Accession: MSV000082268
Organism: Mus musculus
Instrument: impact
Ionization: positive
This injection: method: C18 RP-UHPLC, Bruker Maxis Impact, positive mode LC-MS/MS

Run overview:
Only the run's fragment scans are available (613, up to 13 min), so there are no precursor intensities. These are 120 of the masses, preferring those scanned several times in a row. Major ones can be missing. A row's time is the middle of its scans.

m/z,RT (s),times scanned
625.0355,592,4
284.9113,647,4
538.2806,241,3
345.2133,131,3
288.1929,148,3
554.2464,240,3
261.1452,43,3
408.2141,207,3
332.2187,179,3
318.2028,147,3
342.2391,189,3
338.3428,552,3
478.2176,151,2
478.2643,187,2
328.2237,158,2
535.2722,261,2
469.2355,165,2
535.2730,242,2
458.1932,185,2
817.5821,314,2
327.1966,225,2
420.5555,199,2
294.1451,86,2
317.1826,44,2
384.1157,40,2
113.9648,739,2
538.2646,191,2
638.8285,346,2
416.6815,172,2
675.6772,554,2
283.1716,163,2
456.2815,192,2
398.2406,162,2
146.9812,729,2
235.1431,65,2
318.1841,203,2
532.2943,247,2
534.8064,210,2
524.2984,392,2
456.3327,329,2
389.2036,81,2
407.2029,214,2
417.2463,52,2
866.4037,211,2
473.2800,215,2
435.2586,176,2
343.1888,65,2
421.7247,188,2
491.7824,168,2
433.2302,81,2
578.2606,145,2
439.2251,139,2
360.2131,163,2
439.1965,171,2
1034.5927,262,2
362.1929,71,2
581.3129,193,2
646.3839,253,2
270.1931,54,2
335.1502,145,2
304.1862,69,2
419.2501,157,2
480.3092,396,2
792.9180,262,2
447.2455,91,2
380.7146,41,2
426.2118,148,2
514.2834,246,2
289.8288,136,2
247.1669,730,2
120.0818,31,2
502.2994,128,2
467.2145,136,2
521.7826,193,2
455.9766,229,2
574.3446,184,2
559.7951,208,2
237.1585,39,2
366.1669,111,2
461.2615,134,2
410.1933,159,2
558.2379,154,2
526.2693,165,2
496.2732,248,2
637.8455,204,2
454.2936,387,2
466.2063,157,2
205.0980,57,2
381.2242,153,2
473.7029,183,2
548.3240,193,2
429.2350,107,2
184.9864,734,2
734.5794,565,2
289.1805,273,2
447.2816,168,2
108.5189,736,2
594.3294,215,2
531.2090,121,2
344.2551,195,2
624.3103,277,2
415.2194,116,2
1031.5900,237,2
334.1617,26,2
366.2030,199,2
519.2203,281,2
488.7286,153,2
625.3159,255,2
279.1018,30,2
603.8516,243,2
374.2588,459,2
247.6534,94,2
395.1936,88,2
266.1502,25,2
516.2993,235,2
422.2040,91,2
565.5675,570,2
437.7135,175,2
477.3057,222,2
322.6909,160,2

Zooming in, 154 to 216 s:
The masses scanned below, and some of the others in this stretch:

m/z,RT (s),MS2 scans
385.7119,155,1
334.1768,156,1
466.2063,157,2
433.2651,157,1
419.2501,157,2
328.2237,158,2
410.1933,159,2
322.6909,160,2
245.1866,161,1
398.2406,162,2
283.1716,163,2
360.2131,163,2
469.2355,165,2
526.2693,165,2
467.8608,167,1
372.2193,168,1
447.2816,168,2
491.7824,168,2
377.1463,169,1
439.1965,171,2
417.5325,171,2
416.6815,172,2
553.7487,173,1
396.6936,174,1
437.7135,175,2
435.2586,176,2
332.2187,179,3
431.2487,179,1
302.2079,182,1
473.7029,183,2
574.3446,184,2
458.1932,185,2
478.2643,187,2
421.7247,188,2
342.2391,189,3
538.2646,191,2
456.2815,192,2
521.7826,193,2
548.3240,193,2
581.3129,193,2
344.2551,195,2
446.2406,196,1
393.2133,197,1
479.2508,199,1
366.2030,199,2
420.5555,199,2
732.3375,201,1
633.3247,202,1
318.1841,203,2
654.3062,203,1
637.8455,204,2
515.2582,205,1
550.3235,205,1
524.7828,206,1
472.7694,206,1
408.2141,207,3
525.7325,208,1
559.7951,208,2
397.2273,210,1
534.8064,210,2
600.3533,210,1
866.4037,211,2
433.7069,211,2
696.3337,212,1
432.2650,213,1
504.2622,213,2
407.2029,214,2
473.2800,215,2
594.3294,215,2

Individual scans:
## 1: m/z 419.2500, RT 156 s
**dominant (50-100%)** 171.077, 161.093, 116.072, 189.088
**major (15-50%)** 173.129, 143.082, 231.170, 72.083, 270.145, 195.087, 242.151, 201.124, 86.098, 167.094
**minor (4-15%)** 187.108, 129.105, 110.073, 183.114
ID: [M+H]+ of C18H34N4O7; a weak lead is CC(C)CC(NC(=O)C(NC(=O)C(NC(=O)C(N)CO)C(C)O)C(C)C)C(=O)O or something close to it. (p = 0.51). Class: Carboxylic acids and derivatives.
Peaks:
  270.145 C12H20N3O4+
  242.151 C11H20N3O3+
  201.124 C9H17N2O3+
  189.088 C7H13N2O4+
  187.108 C8H15N2O3+
  183.114 C9H15N2O2+
  173.129 C8H17N2O2+
  171.077 C7H11N2O3+
  167.094 C7H11N4O+
  161.093 C6H13N2O3+
  143.082 C6H11N2O2+
  116.072 C5H10NO2+
  86.098 C5H12N+
Chance of each structure for C18H34N4O7 [M+H]+:
  CC(C)CC(NC(=O)C(NC(=O)C(NC(=O)C(N)CO)C(C)O)C(C)C)C(=O)O, p=22%
  CCC(C)C(NC(=O)C(NC(=O)C(NC(=O)C(N)CO)C(C)O)C(C)C)C(=O)O (in silico), p=4%
  none of these, p=74%

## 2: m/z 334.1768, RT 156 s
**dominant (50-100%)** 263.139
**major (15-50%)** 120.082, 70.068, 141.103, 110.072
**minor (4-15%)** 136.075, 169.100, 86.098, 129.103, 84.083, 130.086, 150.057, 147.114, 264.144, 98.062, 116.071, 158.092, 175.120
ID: [M+H]+ of C17H23N3O4; a weak lead is Ala-Pro-Phe, CC(N)C(=O)N1CCCC1C(=O)NC(Cc1ccccc1)C(=O)O or something close to it. (p = 0.70). Class: Polypeptides.
Peaks:
  263.139 C14H19N2O3+ (C3H5NO lost)
  147.114 C6H15N2O2+
  141.103 C7H13N2O+
  130.086 C6H12NO2+
  116.071 C5H10NO2+
  110.072 C5H8N3+

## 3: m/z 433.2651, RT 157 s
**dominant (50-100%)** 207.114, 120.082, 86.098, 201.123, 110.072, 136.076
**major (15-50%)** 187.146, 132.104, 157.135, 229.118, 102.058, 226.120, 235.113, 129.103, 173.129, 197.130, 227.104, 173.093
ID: Ion C19H37N4O7+, likely [M+H]+ of C19H36N4O7; structure open. This scan alone may not settle the call. (p = 0.83).
Peaks:
  235.113 C17H15O+
  229.118 C10H17N2O4+
  227.104 C10H15N2O4+
  226.120 C10H16N3O3+
  207.114 C11H15N2O2+
  201.123 C9H17N2O3+
  197.130 C10H17N2O2+
  187.146 C9H19N2O2+
  173.129 C8H17N2O2+
  173.093 C7H13N2O3+
  110.072 C5H8N3+

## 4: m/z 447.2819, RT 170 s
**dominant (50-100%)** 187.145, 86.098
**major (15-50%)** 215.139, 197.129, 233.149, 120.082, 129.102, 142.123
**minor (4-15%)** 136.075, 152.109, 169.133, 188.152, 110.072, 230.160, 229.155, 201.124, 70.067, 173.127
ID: Ion C20H39N4O7+, likely [M+H]+ of C20H38N4O7; structure open. (p = 0.94).
Peaks:
  229.155 C11H21N2O3+
  215.139 C10H19N2O3+
  201.124 C9H17N2O3+
  197.129 C10H17N2O2+
  187.145 C9H19N2O2+
  142.123 C8H16NO+
  110.072 C5H8N3+

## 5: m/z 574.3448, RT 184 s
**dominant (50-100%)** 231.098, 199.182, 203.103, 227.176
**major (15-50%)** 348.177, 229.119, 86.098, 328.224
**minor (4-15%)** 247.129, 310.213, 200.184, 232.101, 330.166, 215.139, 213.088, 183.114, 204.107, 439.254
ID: Ion C26H48N5O9+, likely [M+H]+ of C26H47N5O9; structure open. (p = 0.99).
Peaks:
  348.177 C14H26N3O7+
  330.166 C14H24N3O6+
  328.224 C16H30N3O4+
  310.213 C16H28N3O3+
  247.129 C10H19N2O5+
  231.098 C9H15N2O5+
  229.119 C10H17N2O4+
  227.176 C12H23N2O2+
  215.139 C10H19N2O3+
  213.088 C9H13N2O4+
  203.103 C8H15N2O4+
  199.182 C11H23N2O+
  183.114 C9H15N2O2+

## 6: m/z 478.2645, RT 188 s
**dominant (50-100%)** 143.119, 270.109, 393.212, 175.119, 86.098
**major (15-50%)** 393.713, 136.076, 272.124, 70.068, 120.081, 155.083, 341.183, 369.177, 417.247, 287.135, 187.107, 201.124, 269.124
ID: Ion C21H37N5NaO6+, likely [M+Na]+ of C21H37N5O6; structure open. Another ion of the same compound would help confirm this. (p = 0.92).
Peaks:
  417.247 C20H34N4NaO4+ (CH3NO2 lost)
  393.212 C17H30N4NaO5+ (C4H7NO lost)
  287.135 C11H19N4O5+
  270.109 C11H16N3O5+
  201.124 C9H17N2O3+
  175.119 C6H15N4O2+
  143.119 C7H15N2O+

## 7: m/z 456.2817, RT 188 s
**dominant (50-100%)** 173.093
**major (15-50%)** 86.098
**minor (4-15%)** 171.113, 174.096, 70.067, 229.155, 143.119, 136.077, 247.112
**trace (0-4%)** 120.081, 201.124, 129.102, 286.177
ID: Appears at about the same time as scan 6, and together they fit one molecule, C21H37N5O6, as [M+Na]+ there and [M+H]+ here. The ion is then C21H38N5O6+.
Peaks:
  247.112 C18H15O+
  173.093 C7H13N2O3+
  171.113 C8H15N2O2+
  143.119 C7H15N2O+

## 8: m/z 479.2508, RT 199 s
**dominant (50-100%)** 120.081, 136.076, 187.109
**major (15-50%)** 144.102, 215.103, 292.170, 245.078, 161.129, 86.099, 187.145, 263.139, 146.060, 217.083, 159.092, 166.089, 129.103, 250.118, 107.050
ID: Best ion formula, uncertain: C23H35N4O7+. This spectrum alone may not be enough to confirm it. (p = 0.59).
Peaks:
  292.170 C20H22NO+
  263.139 C14H19N2O3+
  245.078 C9H13N2O6+
  217.083 C8H13N2O5+
  215.103 C9H15N2O4+
  187.145 C9H19N2O2+
  187.109 C8H15N2O3+
  161.129 C7H17N2O2+
  159.092 C10H11N2+
  146.060 C9H8NO+
  144.102 C7H14NO2+
  107.050 C7H7O+

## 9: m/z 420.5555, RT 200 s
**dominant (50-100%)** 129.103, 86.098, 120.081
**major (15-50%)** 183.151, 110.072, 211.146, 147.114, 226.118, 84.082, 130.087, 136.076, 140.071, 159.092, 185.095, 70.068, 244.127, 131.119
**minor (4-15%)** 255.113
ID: Low-mass fragments fit 159.092 C10H11N2+, 147.114 C6H15N2O2+, 140.071 C7H10NO2+, 130.087 C6H12NO2+, 84.082 C5H10N+. No confident formula. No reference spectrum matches.

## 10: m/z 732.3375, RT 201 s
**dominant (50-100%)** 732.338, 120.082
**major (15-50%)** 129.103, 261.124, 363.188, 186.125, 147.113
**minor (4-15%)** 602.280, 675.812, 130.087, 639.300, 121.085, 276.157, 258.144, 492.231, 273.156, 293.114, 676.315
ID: Low-mass fragments fit 147.113 C6H15N2O2+, 130.087 C6H12NO2+. No confident formula. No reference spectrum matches.

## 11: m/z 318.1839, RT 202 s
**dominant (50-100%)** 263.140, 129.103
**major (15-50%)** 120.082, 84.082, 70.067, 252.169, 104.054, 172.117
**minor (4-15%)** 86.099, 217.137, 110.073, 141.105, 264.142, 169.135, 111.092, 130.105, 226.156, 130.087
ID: Low-mass fragments fit 130.087 C6H12NO2+, 111.092 C6H11N2+, 84.082 C5H10N+. No confident formula. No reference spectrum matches.

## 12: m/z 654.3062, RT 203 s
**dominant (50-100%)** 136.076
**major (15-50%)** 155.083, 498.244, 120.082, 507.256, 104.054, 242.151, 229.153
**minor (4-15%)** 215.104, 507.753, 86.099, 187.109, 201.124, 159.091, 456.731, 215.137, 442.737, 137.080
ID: No confident formula. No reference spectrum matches.

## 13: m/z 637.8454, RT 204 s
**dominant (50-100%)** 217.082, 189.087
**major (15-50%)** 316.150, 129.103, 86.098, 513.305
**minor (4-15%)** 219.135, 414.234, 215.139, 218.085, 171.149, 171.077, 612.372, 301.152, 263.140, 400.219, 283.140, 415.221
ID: Low-mass fragments fit 171.077 C7H11N2O3+. No confident formula. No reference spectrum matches.

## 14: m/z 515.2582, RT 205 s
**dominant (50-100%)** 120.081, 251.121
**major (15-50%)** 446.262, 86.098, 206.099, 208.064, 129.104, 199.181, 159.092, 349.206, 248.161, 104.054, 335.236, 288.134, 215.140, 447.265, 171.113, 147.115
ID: Low-mass fragments fit 159.092 C10H11N2+. No confident formula. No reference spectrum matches.

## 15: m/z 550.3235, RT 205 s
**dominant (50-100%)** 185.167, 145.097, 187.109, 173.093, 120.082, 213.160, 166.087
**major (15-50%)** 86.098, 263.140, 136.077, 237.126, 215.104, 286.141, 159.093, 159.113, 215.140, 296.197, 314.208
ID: Ion C27H44N5O7+, likely [M+H]+ of C27H43N5O7; structure open. (p = 0.95). Class: Carboxylic acids and derivatives.
Peaks:
  314.208 C15H28N3O4+
  296.197 C15H26N3O3+
  286.141 C12H20N3O5+
  263.140 C14H19N2O3+
  237.126 C15H15N3+•
  215.140 C10H19N2O3+
  215.104 C9H15N2O4+
  213.160 C11H21N2O2+
  187.109 C8H15N2O3+
  173.093 C7H13N2O3+
  166.087 C9H12NO2+
  159.113 C7H15N2O2+
  159.093 C10H11N2+
  145.097 C6H13N2O2+
Chance of each structure for C27H43N5O7 [M+H]+:
  CC(C)CC(NC(=O)C(N)C(C)C)C(=O)NC(C(=O)NC(C)C(=O)NC(Cc1ccccc1)C(=O)O)C(C)O (in silico), p=14%
  none of these, p=86%

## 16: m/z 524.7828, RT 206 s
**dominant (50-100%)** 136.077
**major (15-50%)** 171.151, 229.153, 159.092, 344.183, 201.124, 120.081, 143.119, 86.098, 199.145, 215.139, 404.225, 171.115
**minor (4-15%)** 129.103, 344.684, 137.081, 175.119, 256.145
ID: Low-mass fragments fit 171.151 C9H19N2O+, 159.092 C10H11N2+, 143.119 C7H15N2O+. No confident formula. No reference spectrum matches.

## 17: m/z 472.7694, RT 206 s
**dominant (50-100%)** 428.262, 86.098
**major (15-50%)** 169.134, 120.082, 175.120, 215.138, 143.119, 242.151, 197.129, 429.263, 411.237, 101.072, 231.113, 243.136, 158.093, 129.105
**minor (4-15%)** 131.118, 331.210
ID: Low-mass fragments fit 143.119 C7H15N2O+, 101.072 C4H9N2O+. No confident formula. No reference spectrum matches.

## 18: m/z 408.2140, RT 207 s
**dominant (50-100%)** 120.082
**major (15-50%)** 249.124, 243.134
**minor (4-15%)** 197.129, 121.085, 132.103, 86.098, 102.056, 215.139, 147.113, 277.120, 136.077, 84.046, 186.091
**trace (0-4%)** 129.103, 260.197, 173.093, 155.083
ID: Ion C20H30N3O6+, likely [M+H]+ of C20H29N3O6; structure open. (p = 0.94).
Peaks:
  277.120 C14H17N2O4+
  249.124 C13H17N2O3+
  243.134 C11H19N2O4+
  215.139 C10H19N2O3+
  197.129 C10H17N2O2+
  186.091 C12H12NO+
  147.113 C6H15N2O2+
  132.103 C6H14NO2+
  102.056 C4H8NO2+
Chance of each structure for C20H29N3O6 [M+H]+:
  Glu-Phe-Ile, CCC(C)C(NC(=O)C(Cc1ccccc1)NC(=O)C(N)CCC(=O)O)C(=O)O, p=10%
  Glu-Ile-Phe, CCC(C)C(NC(=O)C(N)CCC(=O)O)C(=O)NC(Cc1ccccc1)C(=O)O, p=7%
  none of these, p=83%

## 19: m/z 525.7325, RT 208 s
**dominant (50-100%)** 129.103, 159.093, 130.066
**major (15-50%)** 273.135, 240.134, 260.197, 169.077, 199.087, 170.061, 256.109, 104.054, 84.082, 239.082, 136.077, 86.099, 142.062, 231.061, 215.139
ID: Low-mass fragments fit 130.066 C9H8N+. No confident formula. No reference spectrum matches.

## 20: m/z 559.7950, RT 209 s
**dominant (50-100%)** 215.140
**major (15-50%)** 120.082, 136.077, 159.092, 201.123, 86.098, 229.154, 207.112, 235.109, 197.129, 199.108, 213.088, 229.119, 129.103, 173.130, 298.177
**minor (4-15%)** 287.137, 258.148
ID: Low-mass fragments fit 159.092 C10H11N2+. No confident formula. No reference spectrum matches.

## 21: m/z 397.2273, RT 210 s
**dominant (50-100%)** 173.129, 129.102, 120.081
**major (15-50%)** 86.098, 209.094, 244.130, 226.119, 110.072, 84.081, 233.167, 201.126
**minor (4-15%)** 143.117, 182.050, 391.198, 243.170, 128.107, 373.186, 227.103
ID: Low-mass fragments fit 84.081 C5H10N+. No confident formula. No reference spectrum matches.

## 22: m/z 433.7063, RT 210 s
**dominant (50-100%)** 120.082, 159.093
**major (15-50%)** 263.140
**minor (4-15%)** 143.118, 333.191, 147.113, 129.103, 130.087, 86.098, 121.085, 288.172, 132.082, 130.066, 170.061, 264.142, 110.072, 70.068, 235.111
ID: Low-mass fragments fit 159.093 C10H11N2+, 147.113 C6H15N2O2+, 132.082 C9H10N+, 130.087 C6H12NO2+, 130.066 C9H8N+. No confident formula. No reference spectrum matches.

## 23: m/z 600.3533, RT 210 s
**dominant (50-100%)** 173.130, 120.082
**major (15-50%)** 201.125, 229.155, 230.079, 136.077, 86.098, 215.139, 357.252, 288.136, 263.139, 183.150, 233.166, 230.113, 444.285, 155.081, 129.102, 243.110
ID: No confident formula. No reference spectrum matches.

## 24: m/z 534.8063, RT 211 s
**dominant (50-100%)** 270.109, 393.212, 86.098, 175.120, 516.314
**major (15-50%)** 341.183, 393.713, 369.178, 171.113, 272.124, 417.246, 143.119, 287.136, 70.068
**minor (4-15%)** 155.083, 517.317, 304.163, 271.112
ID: Low-mass fragments fit 143.119 C7H15N2O+. No confident formula. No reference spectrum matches.

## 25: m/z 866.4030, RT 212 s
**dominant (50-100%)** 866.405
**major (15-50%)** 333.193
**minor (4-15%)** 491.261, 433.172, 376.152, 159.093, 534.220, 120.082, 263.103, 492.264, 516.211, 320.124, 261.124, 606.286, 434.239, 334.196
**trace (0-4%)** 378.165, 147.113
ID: Best ion formula, uncertain: C41H56N9O12+. (p = 0.64).
Peaks:
  866.405 C41H56N9O12+ precursor
  263.103 C13H15N2O4+
  261.124 C14H17N2O3+
  159.093 C10H11N2+
  147.113 C6H15N2O2+

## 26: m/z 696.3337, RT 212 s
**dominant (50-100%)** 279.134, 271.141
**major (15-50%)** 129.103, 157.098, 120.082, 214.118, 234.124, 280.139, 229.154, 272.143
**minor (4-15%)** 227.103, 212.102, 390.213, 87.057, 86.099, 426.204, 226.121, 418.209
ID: Best ion formula, uncertain: C32H47N7NaO9+. This spectrum alone may not be enough to confirm it. (p = 0.67).
Peaks:
  234.124 C12H16N3O2+
  226.121 C13H17NNaO+
Chance of each structure for C32H47N7O9 [M+Na]+:
  CC(N)C(=O)NC(C(=O)N1CCCC1C(=O)NC(Cc1ccc(O)cc1)C(=O)N1CCCC1C(=O)NC(CCC(N)=O)C(=O)O)C(C)C, p=28%
  none of these, p=72%

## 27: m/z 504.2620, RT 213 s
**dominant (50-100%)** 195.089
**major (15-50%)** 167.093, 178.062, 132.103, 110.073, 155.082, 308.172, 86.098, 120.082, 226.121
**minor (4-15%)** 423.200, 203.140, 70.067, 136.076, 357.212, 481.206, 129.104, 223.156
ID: Low-mass fragments fit 155.082 C7H11N2O2+. No confident formula. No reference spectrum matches.

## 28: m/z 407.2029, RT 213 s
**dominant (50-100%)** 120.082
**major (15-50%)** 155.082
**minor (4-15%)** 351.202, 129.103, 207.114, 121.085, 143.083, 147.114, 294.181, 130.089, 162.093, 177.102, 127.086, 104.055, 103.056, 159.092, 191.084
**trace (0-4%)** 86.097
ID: Low-mass fragments fit 159.092 C10H11N2+. No confident formula. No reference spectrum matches.

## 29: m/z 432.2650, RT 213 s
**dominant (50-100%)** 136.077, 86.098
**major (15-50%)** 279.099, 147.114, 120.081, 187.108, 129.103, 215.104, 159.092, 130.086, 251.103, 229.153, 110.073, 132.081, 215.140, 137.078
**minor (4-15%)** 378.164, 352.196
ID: Low-mass fragments fit 159.092 C10H11N2+, 132.081 C9H10N+, 86.098 C5H12N+. No confident formula. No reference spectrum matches.

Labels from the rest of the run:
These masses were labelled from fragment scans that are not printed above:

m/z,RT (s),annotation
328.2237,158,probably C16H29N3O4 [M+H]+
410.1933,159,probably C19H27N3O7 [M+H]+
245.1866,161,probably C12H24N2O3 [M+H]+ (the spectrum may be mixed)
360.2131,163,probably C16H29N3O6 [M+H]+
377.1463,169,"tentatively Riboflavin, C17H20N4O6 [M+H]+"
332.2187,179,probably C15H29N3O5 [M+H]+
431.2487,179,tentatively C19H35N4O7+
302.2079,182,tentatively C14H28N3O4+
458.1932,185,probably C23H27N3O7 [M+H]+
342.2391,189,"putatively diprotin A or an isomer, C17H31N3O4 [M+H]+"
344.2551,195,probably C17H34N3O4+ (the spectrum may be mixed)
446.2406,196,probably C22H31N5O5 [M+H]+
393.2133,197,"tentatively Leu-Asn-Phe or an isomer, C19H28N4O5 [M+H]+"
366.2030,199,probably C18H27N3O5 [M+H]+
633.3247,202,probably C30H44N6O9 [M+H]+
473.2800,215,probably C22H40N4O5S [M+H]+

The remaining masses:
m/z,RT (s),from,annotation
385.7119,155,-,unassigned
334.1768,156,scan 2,"tentatively Ala-Pro-Phe or an isomer, C17H23N3O4 [M+H]+"
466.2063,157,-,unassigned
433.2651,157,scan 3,probably C19H36N4O7 [M+H]+
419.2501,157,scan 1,"tentatively CC(C)CC(NC(=O)C(NC(=O)C(NC(=O)C(N)CO)C(C)O)C(C)C)C(=O)O or an isomer, C18H34N4O7 [M+H]+"
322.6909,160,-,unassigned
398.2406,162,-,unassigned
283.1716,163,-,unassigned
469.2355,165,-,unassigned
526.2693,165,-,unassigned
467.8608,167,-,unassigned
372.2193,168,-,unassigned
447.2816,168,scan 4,probably C20H38N4O7 [M+H]+
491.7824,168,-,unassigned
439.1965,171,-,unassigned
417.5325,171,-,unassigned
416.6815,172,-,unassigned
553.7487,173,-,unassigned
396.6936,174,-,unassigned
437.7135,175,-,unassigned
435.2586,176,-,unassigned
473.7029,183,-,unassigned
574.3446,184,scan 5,probably C26H47N5O9 [M+H]+
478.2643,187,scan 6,probably C21H37N5O6 [M+Na]+
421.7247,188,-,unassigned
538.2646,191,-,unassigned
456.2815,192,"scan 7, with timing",probably [M+H]+ of the molecule that gives 478.2643 (C21H37N5O6)
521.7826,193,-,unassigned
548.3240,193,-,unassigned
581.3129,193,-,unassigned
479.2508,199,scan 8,tentatively C23H35N4O7+
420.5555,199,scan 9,unassigned
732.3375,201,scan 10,unassigned
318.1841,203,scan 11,unassigned
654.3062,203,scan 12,unassigned
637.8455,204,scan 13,unassigned
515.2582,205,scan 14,unassigned
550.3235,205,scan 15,probably C27H43N5O7 [M+H]+
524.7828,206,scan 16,unassigned
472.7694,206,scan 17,unassigned
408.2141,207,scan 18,probably C20H29N3O6 [M+H]+
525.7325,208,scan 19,unassigned
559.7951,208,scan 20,unassigned
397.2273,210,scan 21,unassigned
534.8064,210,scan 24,unassigned
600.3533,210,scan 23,unassigned
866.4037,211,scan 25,tentatively C41H56N9O12+
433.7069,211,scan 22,unassigned
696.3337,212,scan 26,tentatively C32H47N7NaO9+
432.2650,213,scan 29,unassigned
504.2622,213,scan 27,unassigned
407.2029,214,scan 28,unassigned
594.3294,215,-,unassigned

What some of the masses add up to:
- At 187 s, 2 masses probably come from one molecule, C21H37N5O6: 478.2643 [M+Na]+ and 456.2815 [M+H]+.